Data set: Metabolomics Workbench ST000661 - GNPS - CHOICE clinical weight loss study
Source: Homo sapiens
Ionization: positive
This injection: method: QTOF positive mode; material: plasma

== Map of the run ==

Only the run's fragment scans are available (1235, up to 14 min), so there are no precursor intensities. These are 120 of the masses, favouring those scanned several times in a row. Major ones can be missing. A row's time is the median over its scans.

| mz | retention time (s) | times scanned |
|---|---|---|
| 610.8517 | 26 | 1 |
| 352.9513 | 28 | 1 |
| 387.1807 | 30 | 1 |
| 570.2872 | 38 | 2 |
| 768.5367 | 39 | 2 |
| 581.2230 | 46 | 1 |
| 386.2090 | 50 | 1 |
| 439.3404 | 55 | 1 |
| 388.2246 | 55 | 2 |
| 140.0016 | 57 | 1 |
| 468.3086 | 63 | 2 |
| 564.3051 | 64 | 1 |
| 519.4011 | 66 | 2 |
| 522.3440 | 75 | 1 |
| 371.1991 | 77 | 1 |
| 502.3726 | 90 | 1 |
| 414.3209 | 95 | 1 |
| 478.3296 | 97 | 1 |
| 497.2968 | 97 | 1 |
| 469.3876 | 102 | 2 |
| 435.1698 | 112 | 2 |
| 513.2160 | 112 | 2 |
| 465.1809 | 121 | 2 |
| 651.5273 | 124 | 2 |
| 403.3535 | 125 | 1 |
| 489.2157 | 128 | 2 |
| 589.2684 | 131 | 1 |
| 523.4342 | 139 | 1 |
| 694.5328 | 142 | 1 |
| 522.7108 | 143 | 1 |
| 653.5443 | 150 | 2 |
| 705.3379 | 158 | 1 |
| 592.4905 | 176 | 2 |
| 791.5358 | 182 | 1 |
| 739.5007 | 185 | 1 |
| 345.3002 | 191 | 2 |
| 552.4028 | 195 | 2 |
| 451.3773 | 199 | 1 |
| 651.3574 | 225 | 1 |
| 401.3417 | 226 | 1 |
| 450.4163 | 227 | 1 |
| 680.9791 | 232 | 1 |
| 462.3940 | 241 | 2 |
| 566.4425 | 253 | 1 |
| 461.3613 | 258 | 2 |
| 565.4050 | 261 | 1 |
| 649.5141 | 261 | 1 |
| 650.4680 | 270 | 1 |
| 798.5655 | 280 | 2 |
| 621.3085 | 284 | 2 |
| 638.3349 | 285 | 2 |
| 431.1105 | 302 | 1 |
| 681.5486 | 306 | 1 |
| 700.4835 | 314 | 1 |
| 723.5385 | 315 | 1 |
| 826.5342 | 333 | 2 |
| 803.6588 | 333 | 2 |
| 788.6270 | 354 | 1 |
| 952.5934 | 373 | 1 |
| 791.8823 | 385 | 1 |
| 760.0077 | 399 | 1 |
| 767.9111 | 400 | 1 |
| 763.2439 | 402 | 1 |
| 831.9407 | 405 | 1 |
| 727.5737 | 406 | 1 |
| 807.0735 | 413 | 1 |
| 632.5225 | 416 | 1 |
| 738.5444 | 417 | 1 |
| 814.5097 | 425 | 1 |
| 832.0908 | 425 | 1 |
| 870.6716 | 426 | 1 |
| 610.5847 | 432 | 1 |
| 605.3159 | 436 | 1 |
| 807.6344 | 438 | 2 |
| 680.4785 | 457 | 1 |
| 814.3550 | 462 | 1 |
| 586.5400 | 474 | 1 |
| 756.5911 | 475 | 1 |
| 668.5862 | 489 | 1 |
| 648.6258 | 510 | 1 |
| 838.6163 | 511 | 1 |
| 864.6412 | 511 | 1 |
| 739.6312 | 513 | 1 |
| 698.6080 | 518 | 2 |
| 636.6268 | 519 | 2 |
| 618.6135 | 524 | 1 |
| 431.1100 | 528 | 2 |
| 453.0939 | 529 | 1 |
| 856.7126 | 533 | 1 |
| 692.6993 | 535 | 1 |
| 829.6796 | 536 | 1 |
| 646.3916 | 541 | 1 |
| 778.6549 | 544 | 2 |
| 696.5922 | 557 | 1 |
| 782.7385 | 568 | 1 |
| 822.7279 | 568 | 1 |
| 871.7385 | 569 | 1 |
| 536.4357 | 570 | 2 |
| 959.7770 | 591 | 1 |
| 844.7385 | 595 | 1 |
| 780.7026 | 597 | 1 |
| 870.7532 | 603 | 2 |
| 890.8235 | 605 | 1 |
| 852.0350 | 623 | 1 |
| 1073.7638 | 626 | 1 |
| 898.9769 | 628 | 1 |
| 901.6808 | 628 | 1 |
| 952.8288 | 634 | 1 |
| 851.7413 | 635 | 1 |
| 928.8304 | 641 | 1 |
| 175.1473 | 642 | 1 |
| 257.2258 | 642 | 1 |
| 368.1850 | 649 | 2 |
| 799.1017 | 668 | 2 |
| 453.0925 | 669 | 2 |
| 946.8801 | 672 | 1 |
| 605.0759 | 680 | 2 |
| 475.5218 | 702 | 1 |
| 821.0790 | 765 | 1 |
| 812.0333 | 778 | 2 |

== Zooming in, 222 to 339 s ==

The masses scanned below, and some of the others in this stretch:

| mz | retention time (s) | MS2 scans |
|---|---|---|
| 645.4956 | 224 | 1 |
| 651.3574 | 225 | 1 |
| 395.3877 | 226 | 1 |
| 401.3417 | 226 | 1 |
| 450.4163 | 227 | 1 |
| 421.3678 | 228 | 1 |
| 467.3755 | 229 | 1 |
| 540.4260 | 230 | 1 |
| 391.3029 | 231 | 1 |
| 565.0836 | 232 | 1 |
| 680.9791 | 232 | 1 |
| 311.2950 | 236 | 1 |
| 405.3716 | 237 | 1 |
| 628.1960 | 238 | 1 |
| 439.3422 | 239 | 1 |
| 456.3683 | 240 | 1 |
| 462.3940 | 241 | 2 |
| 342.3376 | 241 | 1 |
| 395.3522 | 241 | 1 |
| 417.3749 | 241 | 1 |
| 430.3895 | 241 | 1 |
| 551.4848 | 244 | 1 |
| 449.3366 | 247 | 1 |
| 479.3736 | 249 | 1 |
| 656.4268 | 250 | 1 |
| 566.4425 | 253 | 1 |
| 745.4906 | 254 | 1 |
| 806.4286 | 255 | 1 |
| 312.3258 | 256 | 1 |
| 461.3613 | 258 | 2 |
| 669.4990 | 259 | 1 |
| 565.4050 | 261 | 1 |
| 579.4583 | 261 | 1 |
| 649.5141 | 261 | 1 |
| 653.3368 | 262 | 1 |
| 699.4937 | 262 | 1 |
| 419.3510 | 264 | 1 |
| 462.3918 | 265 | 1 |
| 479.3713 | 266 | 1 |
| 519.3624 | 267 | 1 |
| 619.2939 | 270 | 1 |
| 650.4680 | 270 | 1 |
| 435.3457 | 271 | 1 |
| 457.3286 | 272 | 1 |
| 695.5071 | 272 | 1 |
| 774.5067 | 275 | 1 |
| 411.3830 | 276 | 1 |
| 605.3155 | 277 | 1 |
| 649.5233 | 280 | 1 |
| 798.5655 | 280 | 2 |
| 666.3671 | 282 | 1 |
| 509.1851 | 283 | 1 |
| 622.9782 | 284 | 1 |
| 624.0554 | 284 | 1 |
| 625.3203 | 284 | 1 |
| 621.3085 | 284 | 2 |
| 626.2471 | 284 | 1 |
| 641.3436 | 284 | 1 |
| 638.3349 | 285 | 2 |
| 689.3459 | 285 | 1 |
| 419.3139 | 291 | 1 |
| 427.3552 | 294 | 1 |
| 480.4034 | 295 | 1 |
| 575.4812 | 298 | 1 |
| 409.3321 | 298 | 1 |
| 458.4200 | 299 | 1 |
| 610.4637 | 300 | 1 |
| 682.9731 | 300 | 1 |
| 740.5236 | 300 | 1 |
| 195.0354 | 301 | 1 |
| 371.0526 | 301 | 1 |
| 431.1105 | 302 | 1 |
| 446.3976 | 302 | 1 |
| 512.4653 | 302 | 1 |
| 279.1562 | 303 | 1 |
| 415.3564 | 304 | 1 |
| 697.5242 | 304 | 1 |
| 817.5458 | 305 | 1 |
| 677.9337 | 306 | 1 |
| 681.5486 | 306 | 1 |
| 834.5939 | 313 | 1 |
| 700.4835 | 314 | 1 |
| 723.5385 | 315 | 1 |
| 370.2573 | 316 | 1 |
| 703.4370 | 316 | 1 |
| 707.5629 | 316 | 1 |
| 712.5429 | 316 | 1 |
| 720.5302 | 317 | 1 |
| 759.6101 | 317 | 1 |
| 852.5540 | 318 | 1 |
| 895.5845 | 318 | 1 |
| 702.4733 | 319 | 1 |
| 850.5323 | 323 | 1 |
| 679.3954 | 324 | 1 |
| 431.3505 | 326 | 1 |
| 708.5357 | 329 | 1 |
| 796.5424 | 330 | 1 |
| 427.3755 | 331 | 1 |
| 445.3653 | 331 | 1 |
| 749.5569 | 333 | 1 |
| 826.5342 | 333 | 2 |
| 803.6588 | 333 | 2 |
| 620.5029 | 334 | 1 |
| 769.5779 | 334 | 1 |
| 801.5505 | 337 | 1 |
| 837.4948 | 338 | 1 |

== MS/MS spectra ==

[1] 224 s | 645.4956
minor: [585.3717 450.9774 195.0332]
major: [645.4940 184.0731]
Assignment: Level 3: SM 30:2;O2 | C35H69N2O6P | [M+H]+. Sum composition; the individual chains are not resolved.
Fragment ions:
- 645.4940 = C35H70N2O6P+ precursor
- 184.0731 = C5H15NO4P+

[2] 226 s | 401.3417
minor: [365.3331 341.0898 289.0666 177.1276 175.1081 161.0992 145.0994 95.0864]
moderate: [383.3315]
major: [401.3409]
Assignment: Ion C27H45O2+, likely [M+H]+ of C27H44O2; structure open.

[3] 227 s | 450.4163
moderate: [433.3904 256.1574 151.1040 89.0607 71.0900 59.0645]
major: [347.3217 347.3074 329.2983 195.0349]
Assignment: Losses from the precursor: NH3 to 433.3904. Low-mass fragments fit 89.0607 C4H9O2+.

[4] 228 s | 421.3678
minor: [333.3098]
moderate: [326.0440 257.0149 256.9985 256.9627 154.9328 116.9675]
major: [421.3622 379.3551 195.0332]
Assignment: Best ion formula, uncertain: C27H49O3+. A better scan would help confirm this.

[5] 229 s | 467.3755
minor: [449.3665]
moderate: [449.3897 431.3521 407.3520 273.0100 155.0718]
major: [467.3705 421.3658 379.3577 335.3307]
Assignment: Losses from the precursor: H2O to 449.3665. Formula candidates: C28H51O5+, score 0.62. If right, neutral C28H50O5, [M+H]+. Under C28H51O5+: peaks explained: 431.3521 C28H47O3+, 421.3658 C27H49O3+, 407.3520 C26H47O3+, 379.3577 C25H47O2+, 335.3307 C23H43O+.

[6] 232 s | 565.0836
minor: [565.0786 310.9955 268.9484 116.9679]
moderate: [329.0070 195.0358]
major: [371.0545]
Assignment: Formula candidates: C27H22N2O8PS+, score 0.09.

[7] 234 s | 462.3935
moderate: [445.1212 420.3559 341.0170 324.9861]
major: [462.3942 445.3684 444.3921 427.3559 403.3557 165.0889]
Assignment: Composition C29H52NO3+; not identified further. A better scan would help confirm this.
Fragment ions:
- 462.3942 = C29H52NO3+ precursor
- 445.3684 = C29H49O3+ loss of NH3
- 427.3559 = C29H47O2+ loss of H2O + NH3
- 403.3557 = C27H47O2+ loss of C2H5NO

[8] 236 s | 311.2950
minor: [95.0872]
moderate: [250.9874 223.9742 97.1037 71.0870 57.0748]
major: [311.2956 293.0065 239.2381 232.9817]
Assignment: Composition C20H39O2+; not identified further. A better scan would help confirm this.

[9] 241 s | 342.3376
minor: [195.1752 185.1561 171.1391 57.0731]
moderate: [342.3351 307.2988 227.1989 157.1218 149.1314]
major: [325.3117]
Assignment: Best ion formula, uncertain: C21H44NO2+.
Fragment ions:
- 342.3351 = C21H44NO2+ precursor
- 325.3117 = C21H41O2+ loss of NH3
- 307.2988 = C21H39O+ loss of H2O + NH3
- 171.1391 = C10H19O2+ loss of C11H25N
- 157.1218 = C9H17O2+ loss of C12H27N
- 149.1314 = C11H17+

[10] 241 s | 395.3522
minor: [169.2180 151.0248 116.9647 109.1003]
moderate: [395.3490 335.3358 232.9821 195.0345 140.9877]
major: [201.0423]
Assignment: Best ion formula, uncertain: C25H47O3+. A better scan would help confirm this.

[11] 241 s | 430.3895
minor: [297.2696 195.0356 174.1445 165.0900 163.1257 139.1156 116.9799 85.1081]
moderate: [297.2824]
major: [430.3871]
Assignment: Best ion formula, uncertain: C25H52NO4+. A better scan would help confirm this.

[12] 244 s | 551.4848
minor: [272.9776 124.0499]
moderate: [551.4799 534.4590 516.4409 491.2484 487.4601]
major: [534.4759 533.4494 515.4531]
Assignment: Losses from the precursor: NH3 to 534.4590. Low-mass fragments fit 124.0499 C5H6N3O+.

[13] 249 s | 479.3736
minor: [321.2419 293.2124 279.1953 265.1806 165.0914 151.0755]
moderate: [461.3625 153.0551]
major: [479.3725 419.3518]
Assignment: Ion C29H51O5+, likely [M+H]+ of C29H50O5; structure open.
Fragment ions:
- 479.3725 = C29H51O5+ precursor
- 461.3625 = C29H49O4+ loss of H2O
- 419.3518 = C27H47O3+ loss of C2H4O2
- 321.2419 = C20H33O3+ loss of C9H18O2
- 293.2124 = C18H29O3+ loss of C11H22O2
- 279.1953 = C17H27O3+
- 265.1806 = C16H25O3+
- 165.0914 = C10H13O2+
- 153.0551 = C8H9O3+
- 151.0755 = C9H11O2+

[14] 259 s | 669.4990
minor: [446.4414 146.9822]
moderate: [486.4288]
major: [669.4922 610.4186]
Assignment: Tentatively the lipid SM 30:1;O2 (C35H71N2O6P, [M+Na]+).
Fragment ions:
- 669.4922 = C35H71N2NaO6P+ precursor
- 610.4186 = C32H62NNaO6P+ loss of C3H9N
- 146.9822 = C2H5NaO4P+

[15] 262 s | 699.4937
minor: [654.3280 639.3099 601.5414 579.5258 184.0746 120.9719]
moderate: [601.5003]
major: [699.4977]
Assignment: Best ion formula, uncertain: C37H73NaO8P+.

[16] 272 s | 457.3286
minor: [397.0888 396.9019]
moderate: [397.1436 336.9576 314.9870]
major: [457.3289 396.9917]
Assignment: Best ion formula, uncertain: C27H46NaO4+. This ion alone may not settle the call.

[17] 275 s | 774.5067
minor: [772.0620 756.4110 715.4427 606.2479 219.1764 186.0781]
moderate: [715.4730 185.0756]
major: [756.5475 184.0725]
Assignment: [M+H]+ of PC 36:8, C44H72NO8P (rule-based lipid annotation). Sum composition; the individual chains are not resolved.
Fragment ions:
- 715.4730 = C42H68O7P+ loss of C2H5NO
- 184.0725 = C5H15NO4P+

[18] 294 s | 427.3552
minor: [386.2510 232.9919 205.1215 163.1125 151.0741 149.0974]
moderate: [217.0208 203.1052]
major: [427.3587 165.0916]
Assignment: Best ion formula, uncertain: C29H47O2+.
Fragment ions:
- 427.3587 = C29H47O2+ precursor
- 205.1215 = C13H17O2+
- 165.0916 = C10H13O2+
- 163.1125 = C11H15O+
Ranked candidates for C29H46O2 [M+H]+:
- CC(C)=CCCC(C)=CCCC(C)CCCC1(C)CCc2c(C)c(O)c(C)c(C)c2O1 0.34
- Cc1c(C)c2c(c(C)c1O)CCC(C)(CCCC(C)CC=CC(C)C=CCC(C)C)O2 0.06
- C=CC(C(C)CCC=C(C)CCCC(C)C)C1(C)CCc2c(C)c(O)c(C)c(C)c2O1 0.04
- other 0.56

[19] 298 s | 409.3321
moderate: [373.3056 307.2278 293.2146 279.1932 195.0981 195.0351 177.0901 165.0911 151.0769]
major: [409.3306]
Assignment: Best ion formula, uncertain: C25H45O4+. A better scan would help confirm this.

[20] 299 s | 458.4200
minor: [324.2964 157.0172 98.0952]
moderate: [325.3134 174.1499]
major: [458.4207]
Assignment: Composition C27H56NO4+; not identified further. A better scan would help confirm this.

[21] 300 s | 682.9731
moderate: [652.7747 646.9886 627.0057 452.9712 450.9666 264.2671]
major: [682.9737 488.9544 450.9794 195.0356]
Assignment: Reads as inorganic or metal-containing ion. A better scan would help confirm this.

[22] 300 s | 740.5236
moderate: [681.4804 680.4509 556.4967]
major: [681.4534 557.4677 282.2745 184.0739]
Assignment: Best ion formula, uncertain: C41H75NO8P+.
Fragment ions:
- 681.4534 = C38H66O8P+ loss of C3H9N
- 557.4677 = C33H66O4P+ loss of C8H9NO4
- 184.0739 = C5H15NO4P+

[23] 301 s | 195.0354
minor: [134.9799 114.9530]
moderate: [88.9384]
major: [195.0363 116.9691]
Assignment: Reads as inorganic or metal-containing ion.

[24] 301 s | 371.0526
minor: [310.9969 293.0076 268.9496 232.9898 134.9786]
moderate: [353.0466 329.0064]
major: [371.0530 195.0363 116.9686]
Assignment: Reads as metal adduct ion.

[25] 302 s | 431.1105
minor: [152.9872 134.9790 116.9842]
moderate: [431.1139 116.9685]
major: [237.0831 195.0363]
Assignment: No annotation.

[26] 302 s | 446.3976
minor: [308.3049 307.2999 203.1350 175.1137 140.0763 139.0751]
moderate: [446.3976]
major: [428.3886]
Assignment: Losses from the precursor: H2O to 428.3886. Formula candidates: C29H52NO2+, score 0.96. If right, neutral C29H51NO2, [M+H]+. Under C29H52NO2+: peaks explained: 428.3886 C29H50NO+, 139.0751 C8H11O2+. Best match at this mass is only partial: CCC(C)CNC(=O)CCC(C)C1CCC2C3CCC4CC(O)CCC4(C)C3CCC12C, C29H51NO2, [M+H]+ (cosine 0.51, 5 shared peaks).

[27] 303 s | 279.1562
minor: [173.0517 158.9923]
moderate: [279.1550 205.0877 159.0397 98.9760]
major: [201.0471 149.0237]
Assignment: Reads as calcium adduct ion (CaC10H27N2O4+).

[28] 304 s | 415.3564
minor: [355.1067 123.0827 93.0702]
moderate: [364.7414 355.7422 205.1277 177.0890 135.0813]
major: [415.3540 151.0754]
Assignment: Best ion formula, uncertain: C28H47O2+. A better scan would help confirm this.

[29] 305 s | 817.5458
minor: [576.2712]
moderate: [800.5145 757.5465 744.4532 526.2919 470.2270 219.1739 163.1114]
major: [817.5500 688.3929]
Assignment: Best ion formula, uncertain: C46H78N2O8P+. This ion alone may not settle the call.
Fragment ions:
- 817.5500 = C46H78N2O8P+ precursor
- 688.3929 = C38H59NO8P+ loss of C8H19N
- 576.2712 = C30H43NO8P+
- 526.2919 = C27H45NO7P+
- 219.1739 = C15H23O+
- 163.1114 = C11H15O+

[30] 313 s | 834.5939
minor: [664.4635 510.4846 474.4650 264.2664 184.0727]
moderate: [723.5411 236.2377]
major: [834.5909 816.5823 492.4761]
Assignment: Ion C44H84NO13+, likely [M+H]+ of C44H83NO13; structure open. Class: Sphingolipids.
Fragment ions:
- 834.5909 = C44H84NO13+ precursor
- 816.5823 = C44H82NO12+ loss of H2O
- 723.5411 = C42H75O9+
- 664.4635 = C34H66NO11+ loss of C10H18O2
- 492.4761 = C32H62NO2+
- 474.4650 = C32H60NO+
- 236.2377 = C16H30N+

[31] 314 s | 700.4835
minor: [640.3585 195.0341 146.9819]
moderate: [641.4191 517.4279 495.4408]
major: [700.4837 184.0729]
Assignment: Composition C36H72NNaO8P+; not identified further. Class: Glycerophospholipids.
Fragment ions:
- 700.4837 = C36H72NNaO8P+ precursor
- 641.4191 = C33H63NaO8P+ loss of C3H9N
- 517.4279 = C33H57O4+
- 146.9819 = C2H5NaO4P+

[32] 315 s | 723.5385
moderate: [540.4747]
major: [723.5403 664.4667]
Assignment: Tentatively the lipid SM 34:2;O2 (C39H77N2O6P, [M+Na]+).
Fragment ions:
- 723.5403 = C39H77N2NaO6P+ precursor
- 664.4667 = C36H68NNaO6P+ loss of C3H9N

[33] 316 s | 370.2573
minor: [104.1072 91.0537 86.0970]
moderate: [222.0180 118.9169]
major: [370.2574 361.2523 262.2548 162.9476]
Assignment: Low-mass fragments fit 104.1072 C5H14NO+, 86.0970 C5H12N+.

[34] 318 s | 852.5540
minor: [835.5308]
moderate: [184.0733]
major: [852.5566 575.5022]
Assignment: phosphatidylinositol; PI 34:2; C43H79O13P; [M+NH4]+. Sum composition; the individual chains are not resolved.
Fragment ions:
- 852.5566 = C43H83NO13P+ precursor
- 835.5308 = C43H80O13P+ loss of NH3
- 575.5022 = C37H67O4+

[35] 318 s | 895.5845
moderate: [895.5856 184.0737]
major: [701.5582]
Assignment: Likely the lipid PC 40:8;O3 (C48H80NO11P, [M+NH4]+). A better scan would help confirm this.
Fragment ions:
- 895.5856 = C48H84N2O11P+ precursor
- 184.0737 = C5H15NO4P+

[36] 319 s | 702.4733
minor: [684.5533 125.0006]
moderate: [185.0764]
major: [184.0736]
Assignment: Best ion formula, uncertain: C37H69NO9P+.
Fragment ions:
- 184.0736 = C5H15NO4P+

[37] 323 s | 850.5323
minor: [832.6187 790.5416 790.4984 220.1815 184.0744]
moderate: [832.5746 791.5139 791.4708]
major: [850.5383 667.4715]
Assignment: Best ion formula, uncertain: C48H78NNaO8P+. A better scan would help confirm this.

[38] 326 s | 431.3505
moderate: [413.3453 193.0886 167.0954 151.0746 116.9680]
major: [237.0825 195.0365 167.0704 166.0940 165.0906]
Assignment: Composition C28H47O3+; not identified further. A better scan would help confirm this.

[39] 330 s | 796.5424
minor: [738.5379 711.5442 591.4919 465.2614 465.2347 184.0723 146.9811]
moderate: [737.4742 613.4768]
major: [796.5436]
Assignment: Lipid PC 34:2;O (C42H80NO9P, [M+Na]+); chains and positions are not fixed.
Fragment ions:
- 796.5436 = C42H80NNaO9P+ precursor
- 738.5379 = C40H78NNaO7P+ loss of C2H2O2
- 737.4742 = C39H71NaO9P+ loss of C3H9N
- 591.4919 = C37H68O3P+
- 146.9811 = C2H5NaO4P+

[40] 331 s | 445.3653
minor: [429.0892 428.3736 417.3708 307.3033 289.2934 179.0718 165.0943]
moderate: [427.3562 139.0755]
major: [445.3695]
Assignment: Composition C29H49O3+; not identified further. A better scan would help confirm this.

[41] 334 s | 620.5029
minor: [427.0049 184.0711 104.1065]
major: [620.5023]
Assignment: Best ion formula, uncertain: C34H71NO6P+.

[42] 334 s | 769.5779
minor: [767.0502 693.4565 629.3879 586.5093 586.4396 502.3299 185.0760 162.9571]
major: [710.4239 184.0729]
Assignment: Best ion formula, uncertain: C41H83N2NaO7P+. This ion alone may not settle the call.

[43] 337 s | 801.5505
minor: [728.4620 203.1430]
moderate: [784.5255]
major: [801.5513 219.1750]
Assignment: [M+NH4]+ of C48H69N3O6; best candidate, uncertain: Irganox 3114, CC(C)(C)c1cc(Cn2c(=O)n(Cc3cc(C(C)(C)C)c(O)c(C(C)(C)C)c3)c(=O)n(Cc3cc(C(C)(C)C)c(O)c(C(C)(C)C)c3)c2=O)cc(C(C)(C)C)c1O. Class: Benzene and substituted derivatives.
Fragment ions:
- 801.5513 = C48H73N4O6+ precursor
- 784.5255 = C48H70N3O6+ loss of NH3
- 728.4620 = C44H62N3O6+ loss of C4H11N
- 219.1750 = C15H23O+
- 203.1430 = C14H19O+
Ranked candidates for C48H69N3O6 [M+NH4]+:
- Irganox 3114, CC(C)(C)c1cc(Cn2c(=O)n(Cc3cc(C(C)(C)C)c(O)c(C(C)(C)C)c3)c(=O)n(Cc3cc(C(C)(C)C)c(O)c(C(C)(C)C)c3)c2=O)cc(C(C)(C)C)c1O 0.66
- other 0.34

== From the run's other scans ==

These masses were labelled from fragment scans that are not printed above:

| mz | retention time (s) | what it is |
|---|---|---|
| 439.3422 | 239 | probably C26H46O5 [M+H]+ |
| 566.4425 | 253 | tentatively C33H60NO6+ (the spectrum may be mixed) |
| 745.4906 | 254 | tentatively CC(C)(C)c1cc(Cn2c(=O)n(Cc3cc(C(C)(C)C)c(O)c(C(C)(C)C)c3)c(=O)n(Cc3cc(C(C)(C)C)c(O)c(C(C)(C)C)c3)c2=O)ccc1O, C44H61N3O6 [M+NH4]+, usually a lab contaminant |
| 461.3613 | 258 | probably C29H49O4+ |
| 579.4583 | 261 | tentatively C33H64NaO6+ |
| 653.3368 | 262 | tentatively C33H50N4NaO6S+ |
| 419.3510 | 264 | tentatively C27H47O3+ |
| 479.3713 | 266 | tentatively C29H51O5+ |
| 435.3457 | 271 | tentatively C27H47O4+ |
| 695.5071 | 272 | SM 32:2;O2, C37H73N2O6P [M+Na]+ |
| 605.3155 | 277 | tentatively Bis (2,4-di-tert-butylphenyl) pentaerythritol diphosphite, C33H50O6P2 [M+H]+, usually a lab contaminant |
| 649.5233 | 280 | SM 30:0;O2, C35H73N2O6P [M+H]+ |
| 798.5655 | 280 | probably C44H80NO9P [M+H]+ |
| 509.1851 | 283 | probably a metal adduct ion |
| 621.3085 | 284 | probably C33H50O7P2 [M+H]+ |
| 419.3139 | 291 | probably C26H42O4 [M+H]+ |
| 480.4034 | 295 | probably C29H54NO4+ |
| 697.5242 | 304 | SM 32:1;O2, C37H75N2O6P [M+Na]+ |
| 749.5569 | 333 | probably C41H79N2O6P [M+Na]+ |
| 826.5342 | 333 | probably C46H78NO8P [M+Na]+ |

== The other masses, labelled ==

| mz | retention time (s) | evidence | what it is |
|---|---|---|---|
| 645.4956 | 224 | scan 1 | SM 30:2;O2, C35H69N2O6P [M+H]+ |
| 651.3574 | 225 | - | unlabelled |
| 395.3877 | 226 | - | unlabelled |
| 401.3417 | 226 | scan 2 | probably C27H44O2 [M+H]+ |
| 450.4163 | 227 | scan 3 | unlabelled |
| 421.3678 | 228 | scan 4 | tentatively C27H49O3+ |
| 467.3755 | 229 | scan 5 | unlabelled |
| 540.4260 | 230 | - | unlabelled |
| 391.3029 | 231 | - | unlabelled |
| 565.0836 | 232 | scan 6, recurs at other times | unlabelled (perhaps background, or a peak's tail) |
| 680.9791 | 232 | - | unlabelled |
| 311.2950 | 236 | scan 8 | probably C20H39O2+ |
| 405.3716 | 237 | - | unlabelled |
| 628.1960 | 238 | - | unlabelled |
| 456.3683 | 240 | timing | probably [M+NH4]+ of the molecule that gives 439.3422 (C26H46O5) |
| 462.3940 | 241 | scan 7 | probably C29H52NO3+ |
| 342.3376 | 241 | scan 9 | tentatively C21H44NO2+ |
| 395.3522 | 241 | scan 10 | tentatively C25H47O3+ |
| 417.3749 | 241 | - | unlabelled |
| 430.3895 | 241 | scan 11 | tentatively C25H52NO4+ |
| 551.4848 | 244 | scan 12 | unlabelled |
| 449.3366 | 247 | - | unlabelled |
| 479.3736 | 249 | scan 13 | probably C29H50O5 [M+H]+ |
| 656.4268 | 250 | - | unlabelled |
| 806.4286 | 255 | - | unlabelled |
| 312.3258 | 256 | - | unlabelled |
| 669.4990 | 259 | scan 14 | tentatively SM 30:1;O2, C35H71N2O6P [M+Na]+ |
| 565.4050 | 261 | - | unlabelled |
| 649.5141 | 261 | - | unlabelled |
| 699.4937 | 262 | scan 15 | tentatively C37H73NaO8P+ |
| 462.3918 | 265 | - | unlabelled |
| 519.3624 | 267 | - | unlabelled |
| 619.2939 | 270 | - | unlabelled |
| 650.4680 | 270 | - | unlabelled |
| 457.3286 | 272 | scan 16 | tentatively C27H46NaO4+ |
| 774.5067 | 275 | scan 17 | PC 36:8, C44H72NO8P [M+H]+ |
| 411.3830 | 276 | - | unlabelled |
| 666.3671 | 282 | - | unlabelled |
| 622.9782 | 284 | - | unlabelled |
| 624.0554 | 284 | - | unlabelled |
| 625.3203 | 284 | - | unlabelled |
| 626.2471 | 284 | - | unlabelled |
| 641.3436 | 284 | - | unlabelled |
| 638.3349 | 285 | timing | probably [M+NH4]+ of the molecule that gives 621.3085 (C33H50O7P2) |
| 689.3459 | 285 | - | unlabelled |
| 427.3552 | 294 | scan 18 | tentatively C29H47O2+ |
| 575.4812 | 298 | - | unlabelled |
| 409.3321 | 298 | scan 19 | tentatively C25H45O4+ |
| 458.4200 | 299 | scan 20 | probably C27H56NO4+ |
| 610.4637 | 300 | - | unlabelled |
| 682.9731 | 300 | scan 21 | probably an inorganic or metal-containing ion |
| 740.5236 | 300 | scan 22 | tentatively C41H75NO8P+ |
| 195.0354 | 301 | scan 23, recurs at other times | probably an inorganic or metal-containing ion (perhaps background, or a peak's tail) |
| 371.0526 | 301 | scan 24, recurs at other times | probably a metal adduct ion (perhaps background, or a peak's tail) |
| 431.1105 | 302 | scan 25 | unlabelled |
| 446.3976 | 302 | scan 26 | unlabelled |
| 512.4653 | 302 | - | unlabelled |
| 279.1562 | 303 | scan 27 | probably a calcium adduct ion |
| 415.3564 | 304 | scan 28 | tentatively C28H47O2+ |
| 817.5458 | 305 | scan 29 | tentatively C46H78N2O8P+ |
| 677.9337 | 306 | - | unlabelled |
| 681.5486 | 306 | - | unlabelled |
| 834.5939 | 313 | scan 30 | probably C44H83NO13 [M+H]+ |
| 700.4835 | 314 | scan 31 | C36H72NNaO8P+ |
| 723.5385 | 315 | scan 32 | tentatively SM 34:2;O2, C39H77N2O6P [M+Na]+ |
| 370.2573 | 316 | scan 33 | unlabelled |
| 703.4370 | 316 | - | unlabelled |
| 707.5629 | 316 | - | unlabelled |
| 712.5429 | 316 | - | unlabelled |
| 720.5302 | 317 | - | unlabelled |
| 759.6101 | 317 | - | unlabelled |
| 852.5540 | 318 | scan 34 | PI 34:2, C43H79O13P [M+NH4]+ |
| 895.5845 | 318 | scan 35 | likely PC 40:8;O3, C48H80NO11P [M+NH4]+ |
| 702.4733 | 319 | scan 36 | tentatively C37H69NO9P+ |
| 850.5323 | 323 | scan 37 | tentatively C48H78NNaO8P+ |
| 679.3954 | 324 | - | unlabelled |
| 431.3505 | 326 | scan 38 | probably C28H47O3+ |
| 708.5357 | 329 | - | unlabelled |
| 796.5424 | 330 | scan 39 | PC 34:2;O, C42H80NO9P [M+Na]+ |
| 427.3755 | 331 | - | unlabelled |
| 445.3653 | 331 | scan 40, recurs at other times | probably C29H49O3+ (perhaps background, or a peak's tail) |
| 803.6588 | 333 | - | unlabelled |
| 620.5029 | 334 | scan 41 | tentatively C34H71NO6P+ |
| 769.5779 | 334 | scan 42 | tentatively C41H83N2NaO7P+ |
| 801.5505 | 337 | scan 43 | tentatively Irganox 3114, C48H69N3O6 [M+NH4]+, usually a lab contaminant |
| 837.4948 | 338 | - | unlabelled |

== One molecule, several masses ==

- At 239 s, 2 masses probably come from one molecule, C26H46O5: 439.3422 [M+H]+ and 456.3683 [M+NH4]+.
- At 284 s, 2 masses probably come from one molecule, C33H50O7P2: 621.3085 [M+H]+ and 638.3349 [M+NH4]+.